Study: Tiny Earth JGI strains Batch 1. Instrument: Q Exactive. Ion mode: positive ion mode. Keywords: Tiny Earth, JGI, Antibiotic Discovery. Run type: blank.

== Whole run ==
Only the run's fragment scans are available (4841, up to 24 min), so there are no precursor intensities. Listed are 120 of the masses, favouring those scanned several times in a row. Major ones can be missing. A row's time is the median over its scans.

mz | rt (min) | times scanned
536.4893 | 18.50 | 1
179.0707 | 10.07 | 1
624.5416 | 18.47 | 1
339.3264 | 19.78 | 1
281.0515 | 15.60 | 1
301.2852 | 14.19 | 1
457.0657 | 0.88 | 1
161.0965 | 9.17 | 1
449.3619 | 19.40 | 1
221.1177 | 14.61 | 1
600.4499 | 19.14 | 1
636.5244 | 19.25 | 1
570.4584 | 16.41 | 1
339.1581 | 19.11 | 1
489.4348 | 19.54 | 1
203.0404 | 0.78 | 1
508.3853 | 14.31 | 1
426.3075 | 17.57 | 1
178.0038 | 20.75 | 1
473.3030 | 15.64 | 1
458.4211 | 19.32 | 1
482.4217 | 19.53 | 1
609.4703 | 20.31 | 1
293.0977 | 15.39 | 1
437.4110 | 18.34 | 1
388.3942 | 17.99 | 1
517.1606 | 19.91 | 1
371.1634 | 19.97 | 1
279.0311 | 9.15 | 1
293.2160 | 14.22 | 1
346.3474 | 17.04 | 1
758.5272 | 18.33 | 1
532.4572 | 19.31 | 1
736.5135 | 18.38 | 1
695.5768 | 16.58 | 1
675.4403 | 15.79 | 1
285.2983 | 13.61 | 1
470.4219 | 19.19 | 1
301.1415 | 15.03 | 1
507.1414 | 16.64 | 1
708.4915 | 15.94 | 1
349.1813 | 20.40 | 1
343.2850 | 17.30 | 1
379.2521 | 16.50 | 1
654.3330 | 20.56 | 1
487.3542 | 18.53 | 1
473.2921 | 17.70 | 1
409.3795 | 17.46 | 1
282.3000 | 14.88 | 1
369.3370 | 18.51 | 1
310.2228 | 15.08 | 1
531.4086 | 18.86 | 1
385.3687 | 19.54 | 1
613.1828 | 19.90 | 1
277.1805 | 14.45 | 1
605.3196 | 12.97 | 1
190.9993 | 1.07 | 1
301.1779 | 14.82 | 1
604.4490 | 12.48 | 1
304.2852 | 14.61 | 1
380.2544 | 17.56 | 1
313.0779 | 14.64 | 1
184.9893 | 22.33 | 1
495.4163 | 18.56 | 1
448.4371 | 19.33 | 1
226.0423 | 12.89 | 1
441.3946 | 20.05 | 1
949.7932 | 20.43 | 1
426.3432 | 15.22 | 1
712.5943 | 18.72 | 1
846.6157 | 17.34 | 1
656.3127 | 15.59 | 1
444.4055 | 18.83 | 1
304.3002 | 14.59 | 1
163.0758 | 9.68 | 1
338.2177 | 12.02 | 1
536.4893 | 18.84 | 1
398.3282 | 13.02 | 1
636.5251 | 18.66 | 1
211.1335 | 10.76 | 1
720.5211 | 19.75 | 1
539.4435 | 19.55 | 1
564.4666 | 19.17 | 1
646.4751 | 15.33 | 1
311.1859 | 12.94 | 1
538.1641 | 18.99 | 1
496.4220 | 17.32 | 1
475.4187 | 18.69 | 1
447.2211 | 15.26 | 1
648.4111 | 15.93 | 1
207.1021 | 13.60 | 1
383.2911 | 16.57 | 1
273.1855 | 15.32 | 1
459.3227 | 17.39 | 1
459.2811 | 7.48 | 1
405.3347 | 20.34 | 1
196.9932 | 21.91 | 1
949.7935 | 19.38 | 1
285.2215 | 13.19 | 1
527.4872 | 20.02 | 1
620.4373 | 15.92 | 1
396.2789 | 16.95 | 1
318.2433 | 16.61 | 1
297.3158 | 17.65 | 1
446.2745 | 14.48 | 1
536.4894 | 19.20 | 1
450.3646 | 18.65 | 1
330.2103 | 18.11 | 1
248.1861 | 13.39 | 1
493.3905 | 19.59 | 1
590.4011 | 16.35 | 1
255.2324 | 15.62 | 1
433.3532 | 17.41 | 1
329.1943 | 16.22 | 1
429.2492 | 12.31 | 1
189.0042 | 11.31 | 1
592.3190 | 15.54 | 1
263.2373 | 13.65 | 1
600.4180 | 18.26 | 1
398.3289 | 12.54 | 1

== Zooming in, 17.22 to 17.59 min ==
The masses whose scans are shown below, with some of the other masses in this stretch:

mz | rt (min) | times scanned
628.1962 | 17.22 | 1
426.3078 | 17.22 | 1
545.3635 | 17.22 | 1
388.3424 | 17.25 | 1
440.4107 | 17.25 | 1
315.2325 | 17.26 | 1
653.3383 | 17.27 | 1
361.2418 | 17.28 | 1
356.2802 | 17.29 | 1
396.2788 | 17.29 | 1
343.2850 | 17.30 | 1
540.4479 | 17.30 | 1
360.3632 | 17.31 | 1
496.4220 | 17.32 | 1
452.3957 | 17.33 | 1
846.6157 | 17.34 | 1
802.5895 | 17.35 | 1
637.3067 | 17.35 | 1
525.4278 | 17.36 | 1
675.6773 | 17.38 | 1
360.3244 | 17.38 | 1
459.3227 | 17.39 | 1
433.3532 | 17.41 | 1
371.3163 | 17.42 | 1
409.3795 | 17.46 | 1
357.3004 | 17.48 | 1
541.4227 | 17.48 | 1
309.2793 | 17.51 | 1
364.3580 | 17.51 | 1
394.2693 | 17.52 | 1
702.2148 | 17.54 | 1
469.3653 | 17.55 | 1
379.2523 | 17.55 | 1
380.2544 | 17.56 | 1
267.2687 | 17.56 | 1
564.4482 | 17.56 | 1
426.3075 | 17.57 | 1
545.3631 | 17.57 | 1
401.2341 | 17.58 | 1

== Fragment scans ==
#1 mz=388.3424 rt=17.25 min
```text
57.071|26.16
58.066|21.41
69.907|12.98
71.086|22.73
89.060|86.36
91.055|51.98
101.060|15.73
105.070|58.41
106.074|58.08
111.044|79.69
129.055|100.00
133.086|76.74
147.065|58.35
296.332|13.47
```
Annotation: Ion formula C22H46NO4+; adduct and structure open. Class: Fatty Acyls.
Peak assignments:
  57.071 C4H9+
  71.086 C5H11+
  91.055 C7H7+
  101.060 C5H9O2+
  105.070 C8H9+
  111.044 C6H7O2+
  129.055 C6H9O3+
  147.065 C6H11O4+
  296.332 C20H42N+ loss of C2H4O4

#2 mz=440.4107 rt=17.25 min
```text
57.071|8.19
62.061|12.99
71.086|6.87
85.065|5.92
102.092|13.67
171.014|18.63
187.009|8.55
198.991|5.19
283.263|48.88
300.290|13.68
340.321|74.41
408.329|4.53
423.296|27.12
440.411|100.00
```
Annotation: C27H54NO3+; most likely C27H53NO3 as [M+H]+. No structure assigned.
Peak assignments:
  57.071 C4H9+
  62.061 C2H8NO+
  71.086 C5H11+
  85.065 C5H9O+
  102.092 C5H12NO+
  283.263 C18H35O2+ loss of C9H19NO
  300.290 C18H38NO2+ loss of C9H16O
  340.321 C21H42NO2+ loss of C6H12O
  440.411 C27H54NO3+ precursor
Structure candidates for C27H53NO3 [M+H]+, most likely first:
  CCCCCCCCCCCCCCCC(=O)OCCN1C(C)(C)CC(O)CC1(C)C (in silico) 0.20
  something else 0.80

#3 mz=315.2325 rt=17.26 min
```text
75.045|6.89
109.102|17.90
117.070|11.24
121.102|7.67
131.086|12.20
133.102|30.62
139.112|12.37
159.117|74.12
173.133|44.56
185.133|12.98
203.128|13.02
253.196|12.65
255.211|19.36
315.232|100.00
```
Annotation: C21H31O2+; most likely C21H30O2 as [M+H]+. No structure assigned. Class: Prenol lipids.
Peak assignments:
  75.045 C3H7O2+
  109.102 C8H13+
  117.070 C9H9+ loss of C12H22O2
  121.102 C9H13+ loss of C12H18O2
  131.086 C10H11+ loss of C11H20O2
  133.102 C10H13+ loss of C11H18O2
  139.112 C9H15O+ loss of C12H16O
  159.117 C12H15+ loss of C9H16O2
  173.133 C13H17+ loss of C8H14O2
  185.133 C14H17+ loss of C7H14O2
  253.196 C19H25+ loss of C2H6O2
  255.211 C19H27+ loss of C2H4O2
  315.232 C21H31O2+ precursor
Structure candidates for C21H30O2 [M+H]+, most likely first:
  Methyl dehydroabietate, COC(=O)C1(C)CCCC2(C)c3ccc(C(C)C)cc3CCC12 0.45
  something else 0.55

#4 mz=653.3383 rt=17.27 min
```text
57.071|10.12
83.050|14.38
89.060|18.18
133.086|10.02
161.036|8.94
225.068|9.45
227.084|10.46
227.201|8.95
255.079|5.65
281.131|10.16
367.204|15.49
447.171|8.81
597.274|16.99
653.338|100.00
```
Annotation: Tentative composition C34H55O8P2+.
Peak assignments:
  57.071 C4H9+
  83.050 C5H7O+
  161.036 C6H10O3P+
  225.068 C11H14O3P+
  227.084 C11H16O3P+
  227.201 C14H27O2+
  255.079 C12H16O4P+
  281.131 C15H22O3P+
  367.204 C20H32O4P+
  447.171 C20H33O7P2+
  653.338 C34H55O8P2+ precursor

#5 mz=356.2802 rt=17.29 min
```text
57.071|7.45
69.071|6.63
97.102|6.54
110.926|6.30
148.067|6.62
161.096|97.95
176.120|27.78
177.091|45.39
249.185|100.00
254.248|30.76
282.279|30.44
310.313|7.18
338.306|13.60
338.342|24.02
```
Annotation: Tentative composition C20H38NO4+.
Peak assignments:
  57.071 C4H9+
  69.071 C5H9+
  97.102 C7H13+
  161.096 C11H13O+
  176.120 C12H16O+•
  177.091 C11H13O2+
  254.248 C16H32NO+ loss of C4H6O3
  282.279 C18H36NO+ loss of C2H2O3

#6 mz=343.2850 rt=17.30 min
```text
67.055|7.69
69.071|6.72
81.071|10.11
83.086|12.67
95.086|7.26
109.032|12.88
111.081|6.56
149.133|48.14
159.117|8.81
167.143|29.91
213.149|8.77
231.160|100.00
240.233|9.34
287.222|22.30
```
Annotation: [M+H]+ of C20H38O4; a weak lead is dibutyl dodecanedioate, CCCCOC(=O)CCCCCCCCCCC(=O)OCCCC or something close to it. Class: Fatty Acyls.
Peak assignments:
  67.055 C5H7+
  69.071 C5H9+
  81.071 C6H9+
  83.086 C6H11+
  95.086 C7H11+
  111.081 C7H11O+
  149.133 C11H17+
  159.117 C12H15+
  167.143 C11H19O+ loss of C9H20O3
  213.149 C12H21O3+ loss of C8H18O
  231.160 C12H23O4+ loss of C8H16
  287.222 C16H31O4+ loss of C4H8
Structure candidates for C20H38O4 [M+H]+, most likely first:
  dibutyl dodecanedioate, CCCCOC(=O)CCCCCCCCCCC(=O)OCCCC 0.39
  something else 0.61

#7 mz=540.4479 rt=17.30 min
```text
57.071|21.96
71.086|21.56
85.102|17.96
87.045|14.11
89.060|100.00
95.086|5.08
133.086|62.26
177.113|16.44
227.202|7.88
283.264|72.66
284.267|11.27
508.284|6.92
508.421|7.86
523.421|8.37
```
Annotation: C28H62NO8+; most likely C28H58O8 as [M+NH4]+. No structure assigned. Class: Organooxygen compounds.
Peak assignments:
  57.071 C4H9+
  71.086 C5H11+
  85.102 C6H13+
  87.045 C4H7O2+
  95.086 C7H11+
  227.202 C14H27O2+
  283.264 C18H35O2+
  508.421 C27H58NO7+ loss of CH4O
  523.421 C28H59O8+ loss of NH3
Structure candidates for C28H58O8 [M+NH4]+, most likely first:
  CCCCCCCCCCCCCCOCCOCCOCCOCCOCCOCCOCCO 0.53
  something else 0.47

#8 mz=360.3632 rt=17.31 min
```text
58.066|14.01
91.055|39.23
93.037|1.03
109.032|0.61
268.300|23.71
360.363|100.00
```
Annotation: Cetalkonium, CCCCCCCCCCCCCCCC[N+](C)(C)Cc1ccccc1 or a close isomer (C25H46N, [M]+). Class: Benzene and substituted derivatives.
Peak assignments:
  58.066 C3H8N+
  91.055 C7H7+
  268.300 C18H38N+ loss of C7H8
  360.363 C25H46N+ precursor

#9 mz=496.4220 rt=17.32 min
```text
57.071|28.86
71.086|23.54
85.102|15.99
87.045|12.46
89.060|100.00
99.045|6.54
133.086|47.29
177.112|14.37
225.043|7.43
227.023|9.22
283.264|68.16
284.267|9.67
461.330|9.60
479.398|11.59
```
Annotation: [M+NH4]+ of C26H54O7; a weak lead is 3,6,9,12,15,18-Hexaoxadotriacontan-1-ol, CCCCCCCCCCCCCCOCCOCCOCCOCCOCCOCCO or something close to it. Class: Organooxygen compounds.
Peak assignments:
  57.071 C4H9+
  71.086 C5H11+
  85.102 C6H13+
  87.045 C4H7O2+
  99.045 C5H7O2+
  479.398 C26H55O7+ loss of NH3

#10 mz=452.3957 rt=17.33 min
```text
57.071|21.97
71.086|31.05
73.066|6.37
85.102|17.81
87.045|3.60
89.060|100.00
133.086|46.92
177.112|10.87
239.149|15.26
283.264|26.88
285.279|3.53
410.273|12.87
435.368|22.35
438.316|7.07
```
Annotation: [M+NH4]+ of C24H50O6; a weak lead is CCCCCCCCCCCCCCOCCOCCOCCOCCOCCO or something close to it. Class: Organooxygen compounds.
Peak assignments:
  57.071 C4H9+
  71.086 C5H11+
  73.066 C4H9O+
  85.102 C6H13+

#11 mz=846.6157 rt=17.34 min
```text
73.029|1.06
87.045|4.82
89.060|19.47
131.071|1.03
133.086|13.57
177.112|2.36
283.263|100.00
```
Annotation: Likely CCCCCCCCCCCCCCCC(=O)OCCOCCOCCOCCOCCOCCOCCOCCOCCOCCOCCOCCOCCO or a close isomer (C42H84O15, [M+NH4]+). Class: Fatty Acyls.
Peak assignments:
  87.045 C4H7O2+
  89.060 C4H9O2+
  133.086 C6H13O3+
  283.263 C18H35O2+

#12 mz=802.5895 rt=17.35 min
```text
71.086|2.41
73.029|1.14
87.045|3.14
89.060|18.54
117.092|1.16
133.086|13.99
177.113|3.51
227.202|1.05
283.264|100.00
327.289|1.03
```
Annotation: Likely CCCCCCCCCCCCCCCC(=O)OCCOCCOCCOCCOCCOCCOCCOCCOCCOCCOCCOCCO or a close isomer (C40H80O14, [M+NH4]+). Class: Fatty Acyls.
Peak assignments:
  89.060 C4H9O2+
  133.086 C6H13O3+
  283.264 C18H35O2+

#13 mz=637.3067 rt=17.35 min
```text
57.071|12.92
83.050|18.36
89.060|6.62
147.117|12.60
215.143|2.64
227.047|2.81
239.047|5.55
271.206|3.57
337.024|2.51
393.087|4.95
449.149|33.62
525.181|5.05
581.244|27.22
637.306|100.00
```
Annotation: C33H51O8P2+; most likely C33H50O8P2 as [M+H]+. No structure assigned.
Peak assignments:
  57.071 C4H9+
  83.050 C5H7O+
  147.117 C11H15+
  215.143 C15H19O+
  239.047 C11H12O4P+
  393.087 C15H23O8P2+
  449.149 C19H31O8P2+ loss of C14H20
  525.181 C25H35O8P2+ loss of C8H16
  581.244 C29H43O8P2+ loss of C4H8
  637.306 C33H51O8P2+ precursor
Structure candidates for C33H50O8P2 [M+H]+, most likely first:
  CC(C)(C)c1ccc(OP2(=O)OCC3(CO2)COP(=O)(Oc2ccc(C(C)(C)C)cc2C(C)(C)C)OC3)c(C(C)(C)C)c1 0.43
  something else 0.57

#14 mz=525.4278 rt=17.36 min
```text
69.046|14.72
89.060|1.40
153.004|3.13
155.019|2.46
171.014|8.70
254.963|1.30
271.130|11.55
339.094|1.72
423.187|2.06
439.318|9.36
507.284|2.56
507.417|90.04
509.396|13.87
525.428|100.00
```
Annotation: C30H57N2O5+ fits the precursor's mass; [M+H]+ of C30H56N2O5. Structure not assigned.
Peak assignments:
  69.046 C3H5N2+
  271.130 C12H19N2O5+
  439.318 C24H43N2O5+ loss of C6H14
  507.417 C30H55N2O4+ loss of H2O
  509.396 C29H53N2O5+ loss of CH4
  525.428 C30H57N2O5+ precursor

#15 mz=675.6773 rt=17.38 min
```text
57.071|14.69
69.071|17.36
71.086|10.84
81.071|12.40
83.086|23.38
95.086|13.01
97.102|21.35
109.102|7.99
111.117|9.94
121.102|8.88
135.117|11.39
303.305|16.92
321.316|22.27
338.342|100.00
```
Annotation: Ion formula C44H87N2O2+; adduct and structure open. Class: Fatty Acyls.
Peak assignments:
  57.071 C4H9+
  69.071 C5H9+
  71.086 C5H11+
  81.071 C6H9+
  83.086 C6H11+
  95.086 C7H11+
  97.102 C7H13+
  109.102 C8H13+
  111.117 C8H15+
  121.102 C9H13+
  135.117 C10H15+
  303.305 C22H39+
  321.316 C22H41O+
  338.342 C22H44NO+

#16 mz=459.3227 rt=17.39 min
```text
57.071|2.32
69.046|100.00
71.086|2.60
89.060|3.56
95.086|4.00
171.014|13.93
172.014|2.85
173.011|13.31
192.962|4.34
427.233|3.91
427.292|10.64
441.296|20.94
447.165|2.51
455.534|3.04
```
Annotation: Tentative composition C27H43N2O4+.
Peak assignments:
  69.046 C3H5N2+
  95.086 C7H11+

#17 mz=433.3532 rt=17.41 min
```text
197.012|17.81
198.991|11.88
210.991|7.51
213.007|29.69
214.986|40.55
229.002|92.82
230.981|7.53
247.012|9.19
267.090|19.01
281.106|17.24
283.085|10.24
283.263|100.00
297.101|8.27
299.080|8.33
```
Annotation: C24H49O6+; most likely C24H48O6 as [M+H]+. No structure assigned. Much of the strong signal is not assigned to this ion.

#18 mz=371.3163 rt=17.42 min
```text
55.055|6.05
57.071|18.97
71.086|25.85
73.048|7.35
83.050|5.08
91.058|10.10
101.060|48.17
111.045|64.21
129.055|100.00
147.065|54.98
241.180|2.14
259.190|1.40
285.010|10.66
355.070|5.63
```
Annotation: [M+H]+, C22H42O4, CCCCC(CC)COC(=O)CCCCC(=O)OCC(CC)CCCC, Di(2-ethylhexyl) adipate [level 2]. (Fatty Acyls).
Peak assignments:
  55.055 C4H7+
  57.071 C4H9+ (*CCCC)
  71.086 C5H11+
  83.050 C5H7O+
  101.060 C5H9O2+
  111.045 C6H7O2+
  129.055 C6H9O3+
  147.065 C6H11O4+
  241.180 C14H25O3+ (*C(=O)CCCCC(=O)OCC(CC)CCCC)

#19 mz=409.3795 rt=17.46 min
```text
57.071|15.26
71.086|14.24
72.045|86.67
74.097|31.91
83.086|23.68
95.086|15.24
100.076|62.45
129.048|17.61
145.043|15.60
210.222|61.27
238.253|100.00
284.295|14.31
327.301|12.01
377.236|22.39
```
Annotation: Tentative formulas, best first: C25H49N2O2+ 0.70. Under C25H49N2O2+: peaks explained: 327.301 C19H39N2O2+, 284.295 C18H38NO+, 238.253 C16H32N+, 210.222 C14H28N+, 100.076 C5H10NO+, 95.086 C7H11+, 83.086 C6H11+, 74.097 C4H12N+, 72.045 C3H6NO+, 71.086 C5H11+, 57.071 C4H9+.

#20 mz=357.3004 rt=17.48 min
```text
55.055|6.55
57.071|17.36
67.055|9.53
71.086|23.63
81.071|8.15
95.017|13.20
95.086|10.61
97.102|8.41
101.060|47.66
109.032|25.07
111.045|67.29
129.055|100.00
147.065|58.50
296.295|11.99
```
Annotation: C21H41O4+; most likely C21H40O4 as [M+H]+. No structure assigned. Class: Fatty Acyls.
Peak assignments:
  55.055 C4H7+
  57.071 C4H9+
  67.055 C5H7+
  71.086 C5H11+
  81.071 C6H9+
  95.086 C7H11+
  97.102 C7H13+
  101.060 C5H9O2+
  111.045 C6H7O2+
  129.055 C6H9O3+
  147.065 C6H11O4+

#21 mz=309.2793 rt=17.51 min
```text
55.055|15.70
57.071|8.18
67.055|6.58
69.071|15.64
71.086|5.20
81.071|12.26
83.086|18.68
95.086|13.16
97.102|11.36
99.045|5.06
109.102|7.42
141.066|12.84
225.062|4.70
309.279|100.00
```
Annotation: Ion formula C20H37O2+; adduct and structure open.
Peak assignments:
  55.055 C4H7+
  57.071 C4H9+
  67.055 C5H7+
  69.071 C5H9+
  71.086 C5H11+
  81.071 C6H9+
  83.086 C6H11+
  95.086 C7H11+
  97.102 C7H13+
  99.045 C5H7O2+
  109.102 C8H13+
  309.279 C20H37O2+ precursor

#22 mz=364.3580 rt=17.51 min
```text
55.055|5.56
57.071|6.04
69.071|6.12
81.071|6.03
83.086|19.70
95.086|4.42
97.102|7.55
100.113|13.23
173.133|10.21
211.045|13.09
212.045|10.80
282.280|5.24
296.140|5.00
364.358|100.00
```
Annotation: Ion formula C24H46NO+; adduct and structure open.
Peak assignments:
  55.055 C4H7+
  57.071 C4H9+
  69.071 C5H9+
  81.071 C6H9+
  83.086 C6H11+
  95.086 C7H11+
  97.102 C7H13+
  100.113 C6H14N+
  173.133 C13H17+
  282.280 C18H36NO+ loss of C6H10
  364.358 C24H46NO+ precursor

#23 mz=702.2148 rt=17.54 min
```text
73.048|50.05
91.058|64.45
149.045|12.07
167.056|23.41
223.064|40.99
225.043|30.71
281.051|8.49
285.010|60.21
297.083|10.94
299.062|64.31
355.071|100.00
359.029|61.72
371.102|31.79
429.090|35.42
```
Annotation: Reads as siloxane background ion.

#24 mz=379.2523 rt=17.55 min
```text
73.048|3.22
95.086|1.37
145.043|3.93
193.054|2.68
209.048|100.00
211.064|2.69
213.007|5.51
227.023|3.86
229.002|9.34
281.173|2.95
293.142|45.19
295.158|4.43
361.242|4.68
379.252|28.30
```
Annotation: Tentative formulas, best first: C19H39O5S+ 0.43.

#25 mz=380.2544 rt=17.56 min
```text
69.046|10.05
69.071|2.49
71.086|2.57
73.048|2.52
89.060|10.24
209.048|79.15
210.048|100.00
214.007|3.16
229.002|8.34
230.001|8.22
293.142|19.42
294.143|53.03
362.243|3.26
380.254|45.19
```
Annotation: By mass alone: 89.060 C4H9O2+, 69.046 C3H5N2+.

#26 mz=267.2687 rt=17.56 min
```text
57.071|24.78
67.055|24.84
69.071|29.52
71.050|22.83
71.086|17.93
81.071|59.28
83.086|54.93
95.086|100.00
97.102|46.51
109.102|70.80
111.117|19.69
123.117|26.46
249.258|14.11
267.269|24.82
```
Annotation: Ion formula C18H35O+; adduct and structure open. Class: Fatty Acyls.
Peak assignments:
  57.071 C4H9+
  67.055 C5H7+
  69.071 C5H9+ loss of C13H26O
  71.050 C4H7O+ loss of C14H28
  71.086 C5H11+ loss of C13H24O
  81.071 C6H9+ loss of C12H26O
  83.086 C6H11+ loss of C12H24O
  95.086 C7H11+ loss of C11H24O
  97.102 C7H13+ loss of C11H22O
  109.102 C8H13+ loss of C10H22O
  111.117 C8H15+ loss of C10H20O
  123.117 C9H15+ loss of C9H20O
  249.258 C18H33+ loss of H2O
  267.269 C18H35O+ precursor

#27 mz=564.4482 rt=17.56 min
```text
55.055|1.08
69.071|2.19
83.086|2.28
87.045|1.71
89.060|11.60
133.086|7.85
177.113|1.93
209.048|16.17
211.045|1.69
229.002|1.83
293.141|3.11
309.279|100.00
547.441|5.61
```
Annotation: Likely CCCCCCCCC=CCCCCCCCC(=O)OCCOCCOCCOCCOCCOCCO or a close isomer (C30H58O8, [M+NH4]+). Class: Fatty Acyls.
Peak assignments:
  309.279 C20H37O2+

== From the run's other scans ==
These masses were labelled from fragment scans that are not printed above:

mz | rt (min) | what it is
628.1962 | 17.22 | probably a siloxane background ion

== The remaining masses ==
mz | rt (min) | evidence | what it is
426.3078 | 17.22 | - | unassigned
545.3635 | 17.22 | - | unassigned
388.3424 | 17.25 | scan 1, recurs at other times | C22H46NO4+ (perhaps background, or a peak's tail)
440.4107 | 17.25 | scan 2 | probably C27H53NO3 [M+H]+
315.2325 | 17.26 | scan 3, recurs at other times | probably C21H30O2 [M+H]+ (perhaps background, or a peak's tail)
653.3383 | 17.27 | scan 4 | tentatively C34H55O8P2+
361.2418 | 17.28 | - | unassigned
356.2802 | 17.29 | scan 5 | tentatively C20H38NO4+
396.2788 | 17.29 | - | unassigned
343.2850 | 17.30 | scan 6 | tentatively dibutyl dodecanedioate or an isomer, C20H38O4 [M+H]+, usually a lab contaminant
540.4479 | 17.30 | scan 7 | probably C28H58O8 [M+NH4]+
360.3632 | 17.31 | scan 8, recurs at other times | Cetalkonium or an isomer, C25H46N [M]+, usually a lab contaminant (perhaps background, or a peak's tail)
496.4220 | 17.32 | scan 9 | tentatively 3,6,9,12,15,18-Hexaoxadotriacontan-1-ol or an isomer, C26H54O7 [M+NH4]+, usually a lab contaminant
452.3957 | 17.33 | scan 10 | tentatively CCCCCCCCCCCCCCOCCOCCOCCOCCOCCO or an isomer, C24H50O6 [M+NH4]+, usually a lab contaminant
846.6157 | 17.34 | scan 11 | likely CCCCCCCCCCCCCCCC(=O)OCCOCCOCCOCCOCCOCCOCCOCCOCCOCCOCCOCCOCCO or an isomer, C42H84O15 [M+NH4]+, usually a lab contaminant
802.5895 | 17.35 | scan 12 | likely CCCCCCCCCCCCCCCC(=O)OCCOCCOCCOCCOCCOCCOCCOCCOCCOCCOCCOCCO or an isomer, C40H80O14 [M+NH4]+, usually a lab contaminant
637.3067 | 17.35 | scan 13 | probably C33H50O8P2 [M+H]+
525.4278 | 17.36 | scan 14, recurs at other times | probably C30H56N2O5 [M+H]+ (perhaps background, or a peak's tail)
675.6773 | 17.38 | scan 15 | C44H87N2O2+
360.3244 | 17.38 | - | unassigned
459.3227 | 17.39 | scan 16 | tentatively C27H43N2O4+
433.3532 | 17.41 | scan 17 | probably C24H48O6 [M+H]+ (the spectrum may be mixed)
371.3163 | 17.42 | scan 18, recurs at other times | putatively Di(2-ethylhexyl) adipate, C22H42O4 [M+H]+, usually a lab contaminant (perhaps background, or a peak's tail)
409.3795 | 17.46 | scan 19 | unassigned
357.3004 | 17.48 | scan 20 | probably C21H40O4 [M+H]+
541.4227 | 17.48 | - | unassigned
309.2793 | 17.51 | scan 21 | C20H37O2+
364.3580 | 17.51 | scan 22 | C24H46NO+
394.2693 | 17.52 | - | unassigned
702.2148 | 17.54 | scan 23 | probably a siloxane background ion
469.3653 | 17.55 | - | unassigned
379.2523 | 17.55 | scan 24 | unassigned
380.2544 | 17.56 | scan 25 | unassigned
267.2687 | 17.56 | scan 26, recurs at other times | C18H35O+ (perhaps background, or a peak's tail)
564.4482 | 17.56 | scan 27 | likely CCCCCCCCC=CCCCCCCCC(=O)OCCOCCOCCOCCOCCOCCO or an isomer, C30H58O8 [M+NH4]+, usually a lab contaminant
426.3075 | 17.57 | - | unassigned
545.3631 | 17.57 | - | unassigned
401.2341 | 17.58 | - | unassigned